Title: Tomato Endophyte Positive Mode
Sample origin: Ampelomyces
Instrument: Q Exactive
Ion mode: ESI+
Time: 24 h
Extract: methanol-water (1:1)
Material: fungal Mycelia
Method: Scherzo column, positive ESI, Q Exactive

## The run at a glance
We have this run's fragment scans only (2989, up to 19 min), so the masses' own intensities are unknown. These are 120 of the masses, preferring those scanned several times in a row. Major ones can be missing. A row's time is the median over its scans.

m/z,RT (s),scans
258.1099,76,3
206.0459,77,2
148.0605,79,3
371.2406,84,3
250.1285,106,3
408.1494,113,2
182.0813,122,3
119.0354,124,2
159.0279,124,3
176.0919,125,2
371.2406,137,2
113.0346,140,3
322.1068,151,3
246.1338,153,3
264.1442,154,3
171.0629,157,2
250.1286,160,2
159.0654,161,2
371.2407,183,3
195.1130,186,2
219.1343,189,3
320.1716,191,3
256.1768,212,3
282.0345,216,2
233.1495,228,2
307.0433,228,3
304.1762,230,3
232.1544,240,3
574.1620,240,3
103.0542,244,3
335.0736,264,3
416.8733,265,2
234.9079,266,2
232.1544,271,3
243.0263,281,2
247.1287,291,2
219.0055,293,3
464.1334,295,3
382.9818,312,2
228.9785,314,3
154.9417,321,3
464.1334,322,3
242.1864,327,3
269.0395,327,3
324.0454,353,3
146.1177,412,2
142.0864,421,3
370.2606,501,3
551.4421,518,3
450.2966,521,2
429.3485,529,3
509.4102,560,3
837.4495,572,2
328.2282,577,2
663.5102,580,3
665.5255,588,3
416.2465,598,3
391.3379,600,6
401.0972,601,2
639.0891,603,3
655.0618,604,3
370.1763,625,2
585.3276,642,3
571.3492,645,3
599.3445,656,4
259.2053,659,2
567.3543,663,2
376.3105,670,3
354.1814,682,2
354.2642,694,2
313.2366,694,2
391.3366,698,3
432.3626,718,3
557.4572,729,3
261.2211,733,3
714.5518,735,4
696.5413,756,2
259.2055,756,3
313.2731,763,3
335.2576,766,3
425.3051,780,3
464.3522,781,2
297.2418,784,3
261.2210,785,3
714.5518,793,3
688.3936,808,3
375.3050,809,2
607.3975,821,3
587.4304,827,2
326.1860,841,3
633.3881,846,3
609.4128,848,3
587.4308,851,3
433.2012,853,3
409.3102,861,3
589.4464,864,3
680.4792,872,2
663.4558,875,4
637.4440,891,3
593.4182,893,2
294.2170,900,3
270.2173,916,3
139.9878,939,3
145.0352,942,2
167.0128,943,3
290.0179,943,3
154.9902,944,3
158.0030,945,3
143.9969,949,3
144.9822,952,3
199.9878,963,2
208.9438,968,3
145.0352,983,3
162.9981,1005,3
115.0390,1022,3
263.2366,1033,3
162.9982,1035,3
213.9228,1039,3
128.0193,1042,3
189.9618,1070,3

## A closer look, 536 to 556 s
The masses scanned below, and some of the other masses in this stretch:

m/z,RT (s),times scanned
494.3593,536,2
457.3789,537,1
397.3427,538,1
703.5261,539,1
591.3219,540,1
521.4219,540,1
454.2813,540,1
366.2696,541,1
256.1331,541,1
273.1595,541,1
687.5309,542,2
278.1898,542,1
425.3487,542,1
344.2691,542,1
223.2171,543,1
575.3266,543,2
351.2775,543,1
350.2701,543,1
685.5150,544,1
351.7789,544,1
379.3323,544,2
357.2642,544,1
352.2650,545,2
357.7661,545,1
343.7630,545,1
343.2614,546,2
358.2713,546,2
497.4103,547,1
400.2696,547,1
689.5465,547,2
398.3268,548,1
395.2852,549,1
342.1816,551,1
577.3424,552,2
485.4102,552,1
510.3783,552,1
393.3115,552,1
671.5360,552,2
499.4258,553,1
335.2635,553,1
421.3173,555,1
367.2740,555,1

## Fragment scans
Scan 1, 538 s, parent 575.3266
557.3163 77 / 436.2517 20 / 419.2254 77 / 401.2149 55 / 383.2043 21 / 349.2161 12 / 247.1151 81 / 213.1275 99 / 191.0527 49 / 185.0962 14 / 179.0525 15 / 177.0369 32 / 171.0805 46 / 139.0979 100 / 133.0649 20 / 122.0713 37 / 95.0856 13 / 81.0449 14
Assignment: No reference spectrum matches. Candidate ion formulas, none certain: C30H47N4O5S+ 0.34. Mass differences fit H2O to 557.3163. Small ions: 139.0979 C6H11N4+, 122.0713 C6H8N3+, 95.0856 C7H11+, 81.0449 C4H5N2+.

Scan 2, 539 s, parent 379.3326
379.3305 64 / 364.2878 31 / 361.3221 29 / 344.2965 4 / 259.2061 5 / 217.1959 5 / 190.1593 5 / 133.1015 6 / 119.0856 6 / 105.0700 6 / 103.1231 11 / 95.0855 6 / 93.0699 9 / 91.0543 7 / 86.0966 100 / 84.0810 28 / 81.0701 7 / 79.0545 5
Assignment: Composition C23H43N2O2+; not identified further. Estimated probability 0.90.
Fragment ions: 79.0545 C6H7+; 81.0701 C6H9+; 84.0810 C5H10N+; 86.0966 C5H12N+; 91.0543 C7H7+; 93.0699 C7H9+; 95.0855 C7H11+; 103.1231 C5H15N2+; 105.0700 C8H9+; 119.0856 C9H11+; 133.1015 C10H13+; 190.1593 C13H20N+; 217.1959 C16H25+; 361.3221 C23H41N2O+ (loss of H2O); 379.3305 C23H43N2O2+ (precursor)

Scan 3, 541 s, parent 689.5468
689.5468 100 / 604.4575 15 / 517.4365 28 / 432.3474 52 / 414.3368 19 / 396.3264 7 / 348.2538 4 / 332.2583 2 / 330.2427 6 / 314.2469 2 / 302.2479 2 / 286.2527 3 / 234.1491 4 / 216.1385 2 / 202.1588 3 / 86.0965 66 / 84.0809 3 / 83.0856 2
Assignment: Ion formula probably C41H73N2O6+. Estimated probability 0.59.
Fragment ions: 84.0809 C5H10N+; 86.0965 C5H12N+; 202.1588 C14H20N+; 234.1491 C14H20NO2+; 286.2527 C20H32N+; 330.2427 C21H32NO2+; 348.2538 C21H34NO3+; 396.3264 C27H42NO+; 414.3368 C27H44NO2+; 432.3474 C27H46NO3+; 517.4365 C32H57N2O3+; 604.4575 C36H62NO6+ (loss of C5H11N); 689.5468 C41H73N2O6+ (precursor)

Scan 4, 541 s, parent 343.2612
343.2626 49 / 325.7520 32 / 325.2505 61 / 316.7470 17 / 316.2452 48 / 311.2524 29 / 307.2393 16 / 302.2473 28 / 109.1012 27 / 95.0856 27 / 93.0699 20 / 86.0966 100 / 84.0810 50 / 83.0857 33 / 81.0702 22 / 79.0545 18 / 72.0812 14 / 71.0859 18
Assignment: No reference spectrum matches. No confident formula. Mass differences fit H2O to 325.2505, 2 H2O to 307.2393. Small ions: 109.1012 C8H13+, 95.0856 C7H11+, 93.0699 C7H9+, 86.0966 C5H12N+, 84.0810 C5H10N+, 83.0857 C6H11+, 81.0702 C6H9+, 79.0545 C6H7+, 72.0812 C4H10N+, 71.0859 C5H11+.

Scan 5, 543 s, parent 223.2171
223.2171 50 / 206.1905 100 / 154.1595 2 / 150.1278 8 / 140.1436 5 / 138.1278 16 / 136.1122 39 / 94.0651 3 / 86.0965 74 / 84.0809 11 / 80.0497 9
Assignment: Ion C14H27N2+, likely [M+H]+ of C14H26N2; structure open. Estimated probability 0.85.
Fragment ions: 80.0497 C5H6N+; 84.0809 C5H10N+; 86.0965 C5H12N+; 136.1122 C9H14N+ (loss of C5H13N); 138.1278 C9H16N+ (loss of C5H11N); 140.1436 C9H18N+ (loss of C5H9N); 150.1278 C10H16N+ (loss of C4H11N); 206.1905 C14H24N+ (loss of NH3); 223.2171 C14H27N2+ (precursor)

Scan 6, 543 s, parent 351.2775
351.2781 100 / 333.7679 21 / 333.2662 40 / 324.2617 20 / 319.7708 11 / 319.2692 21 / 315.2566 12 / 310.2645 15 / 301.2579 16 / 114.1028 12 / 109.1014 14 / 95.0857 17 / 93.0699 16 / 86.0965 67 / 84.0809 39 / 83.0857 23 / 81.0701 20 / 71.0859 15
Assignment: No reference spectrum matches. No confident formula. Mass differences fit H2O to 333.2662, 2 H2O to 315.2566. Small ions: 114.1028 C5H12N3+, 109.1014 C8H13+, 95.0857 C7H11+, 93.0699 C7H9+, 86.0965 C5H12N+, 84.0809 C5H10N+, 83.0857 C6H11+, 81.0701 C6H9+, 71.0859 C5H11+.

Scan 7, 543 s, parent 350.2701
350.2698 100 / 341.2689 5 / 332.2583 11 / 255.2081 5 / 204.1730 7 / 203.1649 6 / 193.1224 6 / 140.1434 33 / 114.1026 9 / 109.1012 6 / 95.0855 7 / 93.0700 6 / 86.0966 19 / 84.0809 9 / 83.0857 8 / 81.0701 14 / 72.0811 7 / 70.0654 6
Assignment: Ion formula probably C21H36NO3+. Estimated probability 0.80.
Fragment ions: 70.0654 C4H8N+; 72.0811 C4H10N+; 81.0701 C6H9+; 83.0857 C6H11+; 84.0809 C5H10N+; 86.0966 C5H12N+; 93.0700 C7H9+; 95.0855 C7H11+; 109.1012 C8H13+; 140.1434 C9H18N+; 193.1224 C12H17O2+; 203.1649 C11H23O3+; 332.2583 C21H34NO2+ (loss of H2O); 350.2698 C21H36NO3+ (precursor)

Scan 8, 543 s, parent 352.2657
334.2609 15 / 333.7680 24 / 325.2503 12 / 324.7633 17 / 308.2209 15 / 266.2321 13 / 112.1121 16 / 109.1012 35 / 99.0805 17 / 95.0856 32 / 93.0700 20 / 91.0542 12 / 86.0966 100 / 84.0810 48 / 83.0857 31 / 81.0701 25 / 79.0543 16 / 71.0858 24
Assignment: Ion formula probably C21H36NO3+. What was isolated is the M+2 isotope of that ion. Estimated probability 0.63.

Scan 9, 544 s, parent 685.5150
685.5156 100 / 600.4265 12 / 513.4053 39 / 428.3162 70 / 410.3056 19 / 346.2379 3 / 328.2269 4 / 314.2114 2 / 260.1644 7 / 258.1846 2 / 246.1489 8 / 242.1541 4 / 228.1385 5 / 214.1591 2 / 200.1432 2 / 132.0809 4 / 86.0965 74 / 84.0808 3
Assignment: Ion formula probably C41H69N2O6+. Estimated probability 0.58.
Fragment ions: 84.0808 C5H10N+; 86.0965 C5H12N+; 132.0809 C9H10N+; 228.1385 C15H18NO+; 242.1541 C16H20NO+; 246.1489 C15H20NO2+; 260.1644 C16H22NO2+; 328.2269 C21H30NO2+; 410.3056 C27H40NO2+; 428.3162 C27H42NO3+; 513.4053 C32H53N2O3+; 600.4265 C36H58NO6+ (loss of C5H11N); 685.5156 C41H69N2O6+ (precursor)

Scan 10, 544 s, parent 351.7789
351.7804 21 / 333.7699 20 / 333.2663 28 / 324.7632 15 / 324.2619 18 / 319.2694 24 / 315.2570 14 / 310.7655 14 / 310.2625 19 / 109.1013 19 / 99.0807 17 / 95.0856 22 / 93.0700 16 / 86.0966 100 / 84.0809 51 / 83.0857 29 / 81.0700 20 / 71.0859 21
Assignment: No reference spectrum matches. No confident formula. Small ions: 109.1013 C8H13+, 99.0807 C6H11O+, 95.0856 C7H11+, 93.0700 C7H9+, 86.0966 C5H12N+, 84.0809 C5H10N+, 83.0857 C6H11+, 81.0700 C6H9+, 71.0859 C5H11+.

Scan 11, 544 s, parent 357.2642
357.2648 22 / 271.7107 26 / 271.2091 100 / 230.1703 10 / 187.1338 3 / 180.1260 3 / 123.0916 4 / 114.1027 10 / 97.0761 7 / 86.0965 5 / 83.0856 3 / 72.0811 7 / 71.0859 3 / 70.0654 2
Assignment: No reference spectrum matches. No confident formula. Small ions: 114.1027 C5H12N3+, 97.0761 C5H9N2+, 72.0811 C4H10N+.

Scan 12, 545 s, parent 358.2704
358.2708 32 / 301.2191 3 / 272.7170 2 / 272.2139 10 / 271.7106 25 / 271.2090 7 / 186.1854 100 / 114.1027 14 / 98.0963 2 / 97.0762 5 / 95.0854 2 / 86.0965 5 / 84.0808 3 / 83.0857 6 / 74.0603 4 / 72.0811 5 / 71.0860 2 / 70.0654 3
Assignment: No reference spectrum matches. Candidate ion formulas, none certain: C18H36N3O4+ 0.18. Small ions: 114.1027 C5H12N3+, 83.0857 C6H11+, 72.0811 C4H10N+.

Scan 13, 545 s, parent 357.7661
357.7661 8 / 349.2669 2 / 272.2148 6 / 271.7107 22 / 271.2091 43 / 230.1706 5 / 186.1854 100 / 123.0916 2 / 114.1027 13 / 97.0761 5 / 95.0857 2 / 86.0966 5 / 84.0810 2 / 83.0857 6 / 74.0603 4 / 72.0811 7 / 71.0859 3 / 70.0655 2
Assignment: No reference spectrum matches. No confident formula. Small ions: 114.1027 C5H12N3+, 97.0761 C5H9N2+, 86.0966 C5H12N+, 83.0857 C6H11+, 72.0811 C4H10N+.

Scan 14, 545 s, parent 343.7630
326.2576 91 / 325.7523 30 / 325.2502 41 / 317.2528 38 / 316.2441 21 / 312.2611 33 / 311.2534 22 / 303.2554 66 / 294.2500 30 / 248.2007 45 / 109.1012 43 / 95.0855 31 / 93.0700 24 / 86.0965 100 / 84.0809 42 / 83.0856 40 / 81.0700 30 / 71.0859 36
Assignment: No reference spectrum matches. No confident formula. Mass differences fit H2O to 325.7523. Small ions: 109.1012 C8H13+, 95.0855 C7H11+, 93.0700 C7H9+, 86.0965 C5H12N+, 84.0809 C5H10N+, 83.0856 C6H11+, 81.0700 C6H9+, 71.0859 C5H11+.

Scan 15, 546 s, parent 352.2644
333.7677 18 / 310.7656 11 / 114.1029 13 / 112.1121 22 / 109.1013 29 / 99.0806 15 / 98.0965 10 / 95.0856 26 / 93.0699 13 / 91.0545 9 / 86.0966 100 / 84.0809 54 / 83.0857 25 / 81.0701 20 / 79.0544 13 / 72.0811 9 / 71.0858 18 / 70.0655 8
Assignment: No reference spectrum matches. Candidate ion formulas, none certain: C24H34NO+ 0.55. Assuming C24H34NO+: assigned product ions: 112.1121 C7H14N+, 109.1013 C8H13+, 99.0806 C6H11O+, 98.0965 C6H12N+, 95.0856 C7H11+, 93.0699 C7H9+, 91.0545 C7H7+, 86.0966 C5H12N+, 84.0809 C5H10N+, 83.0857 C6H11+, 81.0701 C6H9+, 79.0544 C6H7+, 72.0811 C4H10N+, 71.0858 C5H11+, 70.0655 C4H8N+.

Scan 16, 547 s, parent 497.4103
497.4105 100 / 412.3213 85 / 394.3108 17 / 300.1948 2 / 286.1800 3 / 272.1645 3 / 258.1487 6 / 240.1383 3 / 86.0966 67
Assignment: Ion formula probably C32H53N2O2+. Estimated probability 0.81.
Fragment ions: 86.0966 C5H12N+; 258.1487 C16H20NO2+; 394.3108 C27H40NO+; 412.3213 C27H42NO2+ (loss of C5H11N); 497.4105 C32H53N2O2+ (precursor)

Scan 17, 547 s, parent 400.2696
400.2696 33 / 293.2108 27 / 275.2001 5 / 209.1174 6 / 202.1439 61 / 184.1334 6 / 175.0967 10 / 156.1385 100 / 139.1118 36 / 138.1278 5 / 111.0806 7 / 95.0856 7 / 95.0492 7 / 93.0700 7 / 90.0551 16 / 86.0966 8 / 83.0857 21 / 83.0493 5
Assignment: Ion formula probably C21H38NO6+. Estimated probability 0.79.
Fragment ions: 83.0493 C5H7O+; 83.0857 C6H11+; 86.0966 C5H12N+; 90.0551 C3H8NO2+; 93.0700 C7H9+; 95.0492 C6H7O+; 95.0856 C7H11+; 111.0806 C7H11O+; 138.1278 C9H16N+; 139.1118 C9H15O+; 156.1385 C9H18NO+; 175.0967 C8H15O4+; 184.1334 C10H18NO2+; 202.1439 C10H20NO3+; 209.1174 C12H17O3+; 275.2001 C18H27O2+; 293.2108 C18H29O3+; 400.2696 C21H38NO6+ (precursor)

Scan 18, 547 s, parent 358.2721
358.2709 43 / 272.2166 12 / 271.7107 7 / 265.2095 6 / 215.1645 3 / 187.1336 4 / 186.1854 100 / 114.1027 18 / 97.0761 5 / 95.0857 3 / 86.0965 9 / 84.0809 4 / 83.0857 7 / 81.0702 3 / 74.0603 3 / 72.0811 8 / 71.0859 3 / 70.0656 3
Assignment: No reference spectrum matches. No confident formula. Small ions: 114.1027 C5H12N3+, 97.0761 C5H9N2+, 86.0965 C5H12N+, 83.0857 C6H11+, 72.0811 C4H10N+.

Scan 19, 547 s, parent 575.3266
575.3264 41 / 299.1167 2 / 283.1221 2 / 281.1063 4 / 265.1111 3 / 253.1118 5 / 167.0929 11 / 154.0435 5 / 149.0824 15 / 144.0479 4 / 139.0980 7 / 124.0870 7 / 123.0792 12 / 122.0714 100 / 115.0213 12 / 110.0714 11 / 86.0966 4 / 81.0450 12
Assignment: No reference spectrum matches. Candidate ion formulas, none certain: C30H47N4O5S+ 0.21. Small ions: 167.0929 C7H11N4O+, 149.0824 C7H9N4+, 139.0980 C6H11N4+, 124.0870 C6H10N3+, 122.0714 C6H8N3+, 110.0714 C5H8N3+, 81.0450 C4H5N2+.

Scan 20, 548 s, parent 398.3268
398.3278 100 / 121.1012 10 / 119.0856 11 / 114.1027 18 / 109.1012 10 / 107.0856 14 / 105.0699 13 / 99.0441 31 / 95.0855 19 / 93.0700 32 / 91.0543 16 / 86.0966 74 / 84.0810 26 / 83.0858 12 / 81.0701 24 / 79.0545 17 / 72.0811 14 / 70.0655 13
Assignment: Composition C23H44NO4+; not identified further. Estimated probability 0.96.
Fragment ions: 70.0655 C4H8N+; 72.0811 C4H10N+; 79.0545 C6H7+; 81.0701 C6H9+; 83.0858 C6H11+; 84.0810 C5H10N+; 86.0966 C5H12N+; 91.0543 C7H7+; 93.0700 C7H9+; 95.0855 C7H11+; 99.0441 C5H7O2+; 105.0699 C8H9+; 107.0856 C8H11+; 109.1012 C8H13+; 119.0856 C9H11+; 121.1012 C9H13+; 398.3278 C23H44NO4+ (precursor)

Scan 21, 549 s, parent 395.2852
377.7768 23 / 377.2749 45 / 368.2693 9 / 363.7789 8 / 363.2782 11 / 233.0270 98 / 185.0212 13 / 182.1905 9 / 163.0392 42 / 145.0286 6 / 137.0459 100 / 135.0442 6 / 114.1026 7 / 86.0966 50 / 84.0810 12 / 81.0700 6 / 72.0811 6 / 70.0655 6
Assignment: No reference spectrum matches. No confident formula. Mass differences fit H2O to 377.2749. Small ions: 137.0459 C5H5N4O+, 114.1026 C5H12N3+, 86.0966 C5H12N+, 84.0810 C5H10N+, 81.0700 C6H9+, 72.0811 C4H10N+, 70.0655 C4H8N+.

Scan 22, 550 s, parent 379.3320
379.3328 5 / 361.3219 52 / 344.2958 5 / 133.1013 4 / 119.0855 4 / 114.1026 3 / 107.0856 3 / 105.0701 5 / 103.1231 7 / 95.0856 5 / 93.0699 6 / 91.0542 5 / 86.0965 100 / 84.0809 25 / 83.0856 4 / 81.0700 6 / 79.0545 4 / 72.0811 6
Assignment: Ion C23H43N2O2+, likely [M+H]+ of C23H42N2O2; structure open. Estimated probability 0.78.
Fragment ions: 72.0811 C4H10N+; 79.0545 C6H7+; 81.0700 C6H9+; 83.0856 C6H11+; 84.0809 C5H10N+; 86.0965 C5H12N+; 91.0542 C7H7+; 93.0699 C7H9+; 95.0856 C7H11+; 103.1231 C5H15N2+; 105.0701 C8H9+; 133.1013 C10H13+; 344.2958 C23H38NO+ (loss of H2O + NH3); 361.3219 C23H41N2O+ (loss of H2O); 379.3328 C23H43N2O2+ (precursor)

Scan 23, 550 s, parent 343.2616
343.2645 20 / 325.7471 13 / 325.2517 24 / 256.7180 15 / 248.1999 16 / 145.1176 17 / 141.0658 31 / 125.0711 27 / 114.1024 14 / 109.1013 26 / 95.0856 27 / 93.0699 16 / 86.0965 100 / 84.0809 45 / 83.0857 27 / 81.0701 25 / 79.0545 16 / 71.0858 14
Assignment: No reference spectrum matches. No confident formula. Mass differences fit H2O to 325.2517. Small ions: 141.0658 C6H9N2O2+, 125.0711 C6H9N2O+, 114.1024 C5H12N3+, 109.1013 C8H13+, 95.0856 C7H11+, 93.0699 C7H9+, 86.0965 C5H12N+, 84.0809 C5H10N+, 83.0857 C6H11+, 81.0701 C6H9+, 79.0545 C6H7+, 71.0858 C5H11+.

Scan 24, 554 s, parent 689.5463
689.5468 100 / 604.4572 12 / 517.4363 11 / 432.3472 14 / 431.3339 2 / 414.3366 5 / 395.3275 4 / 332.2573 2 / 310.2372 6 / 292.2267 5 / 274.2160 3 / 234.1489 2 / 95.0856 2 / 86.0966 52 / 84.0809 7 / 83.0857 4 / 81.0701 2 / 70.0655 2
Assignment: Ion formula probably C41H73N2O6+. Estimated probability 0.59.
Fragment ions: 70.0655 C4H8N+; 81.0701 C6H9+; 83.0857 C6H11+; 84.0809 C5H10N+; 86.0966 C5H12N+; 95.0856 C7H11+; 274.2160 C18H28NO+; 292.2267 C18H30NO2+; 310.2372 C18H32NO3+; 332.2573 C21H34NO2+; 395.3275 C23H43N2O3+; 414.3366 C27H44NO2+; 432.3472 C27H46NO3+; 517.4363 C32H57N2O3+; 604.4572 C36H62NO6+ (loss of C5H11N); 689.5468 C41H73N2O6+ (precursor)

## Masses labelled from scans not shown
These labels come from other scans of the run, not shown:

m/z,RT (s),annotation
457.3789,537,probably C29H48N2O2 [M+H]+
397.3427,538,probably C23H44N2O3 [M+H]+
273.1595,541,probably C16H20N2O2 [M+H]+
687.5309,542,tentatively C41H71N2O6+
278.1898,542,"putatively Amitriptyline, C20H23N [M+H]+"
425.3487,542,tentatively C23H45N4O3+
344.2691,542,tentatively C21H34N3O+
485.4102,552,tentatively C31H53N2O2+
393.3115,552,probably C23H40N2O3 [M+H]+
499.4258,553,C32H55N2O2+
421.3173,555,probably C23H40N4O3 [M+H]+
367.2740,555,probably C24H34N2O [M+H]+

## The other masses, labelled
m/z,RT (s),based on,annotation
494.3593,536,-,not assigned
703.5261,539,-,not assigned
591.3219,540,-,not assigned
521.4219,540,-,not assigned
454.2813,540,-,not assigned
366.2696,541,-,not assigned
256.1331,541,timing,probably [M+H-NH3]+ of the molecule that gives 273.1595 (C16H20N2O2)
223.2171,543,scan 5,probably C14H26N2 [M+H]+
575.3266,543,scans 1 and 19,not assigned
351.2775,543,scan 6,not assigned
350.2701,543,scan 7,tentatively C21H36NO3+
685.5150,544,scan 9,tentatively C41H69N2O6+
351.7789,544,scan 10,not assigned
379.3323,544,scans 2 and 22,probably C23H42N2O2 [M+H]+
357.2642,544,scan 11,not assigned
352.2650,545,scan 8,perhaps an isotope peak of C21H36NO3+
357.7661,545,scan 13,not assigned
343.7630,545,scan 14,not assigned
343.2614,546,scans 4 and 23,not assigned
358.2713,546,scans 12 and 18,not assigned
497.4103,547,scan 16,tentatively C32H53N2O2+
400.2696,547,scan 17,tentatively C21H38NO6+
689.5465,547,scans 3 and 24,tentatively C41H73N2O6+
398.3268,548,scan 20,C23H44NO4+
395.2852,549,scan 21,not assigned
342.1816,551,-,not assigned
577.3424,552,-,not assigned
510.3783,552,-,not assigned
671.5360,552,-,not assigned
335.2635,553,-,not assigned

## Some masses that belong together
- At 541 s, 2 masses probably come from one molecule, C16H20N2O2: 273.1595 [M+H]+ and 256.1331 [M+H-NH3]+.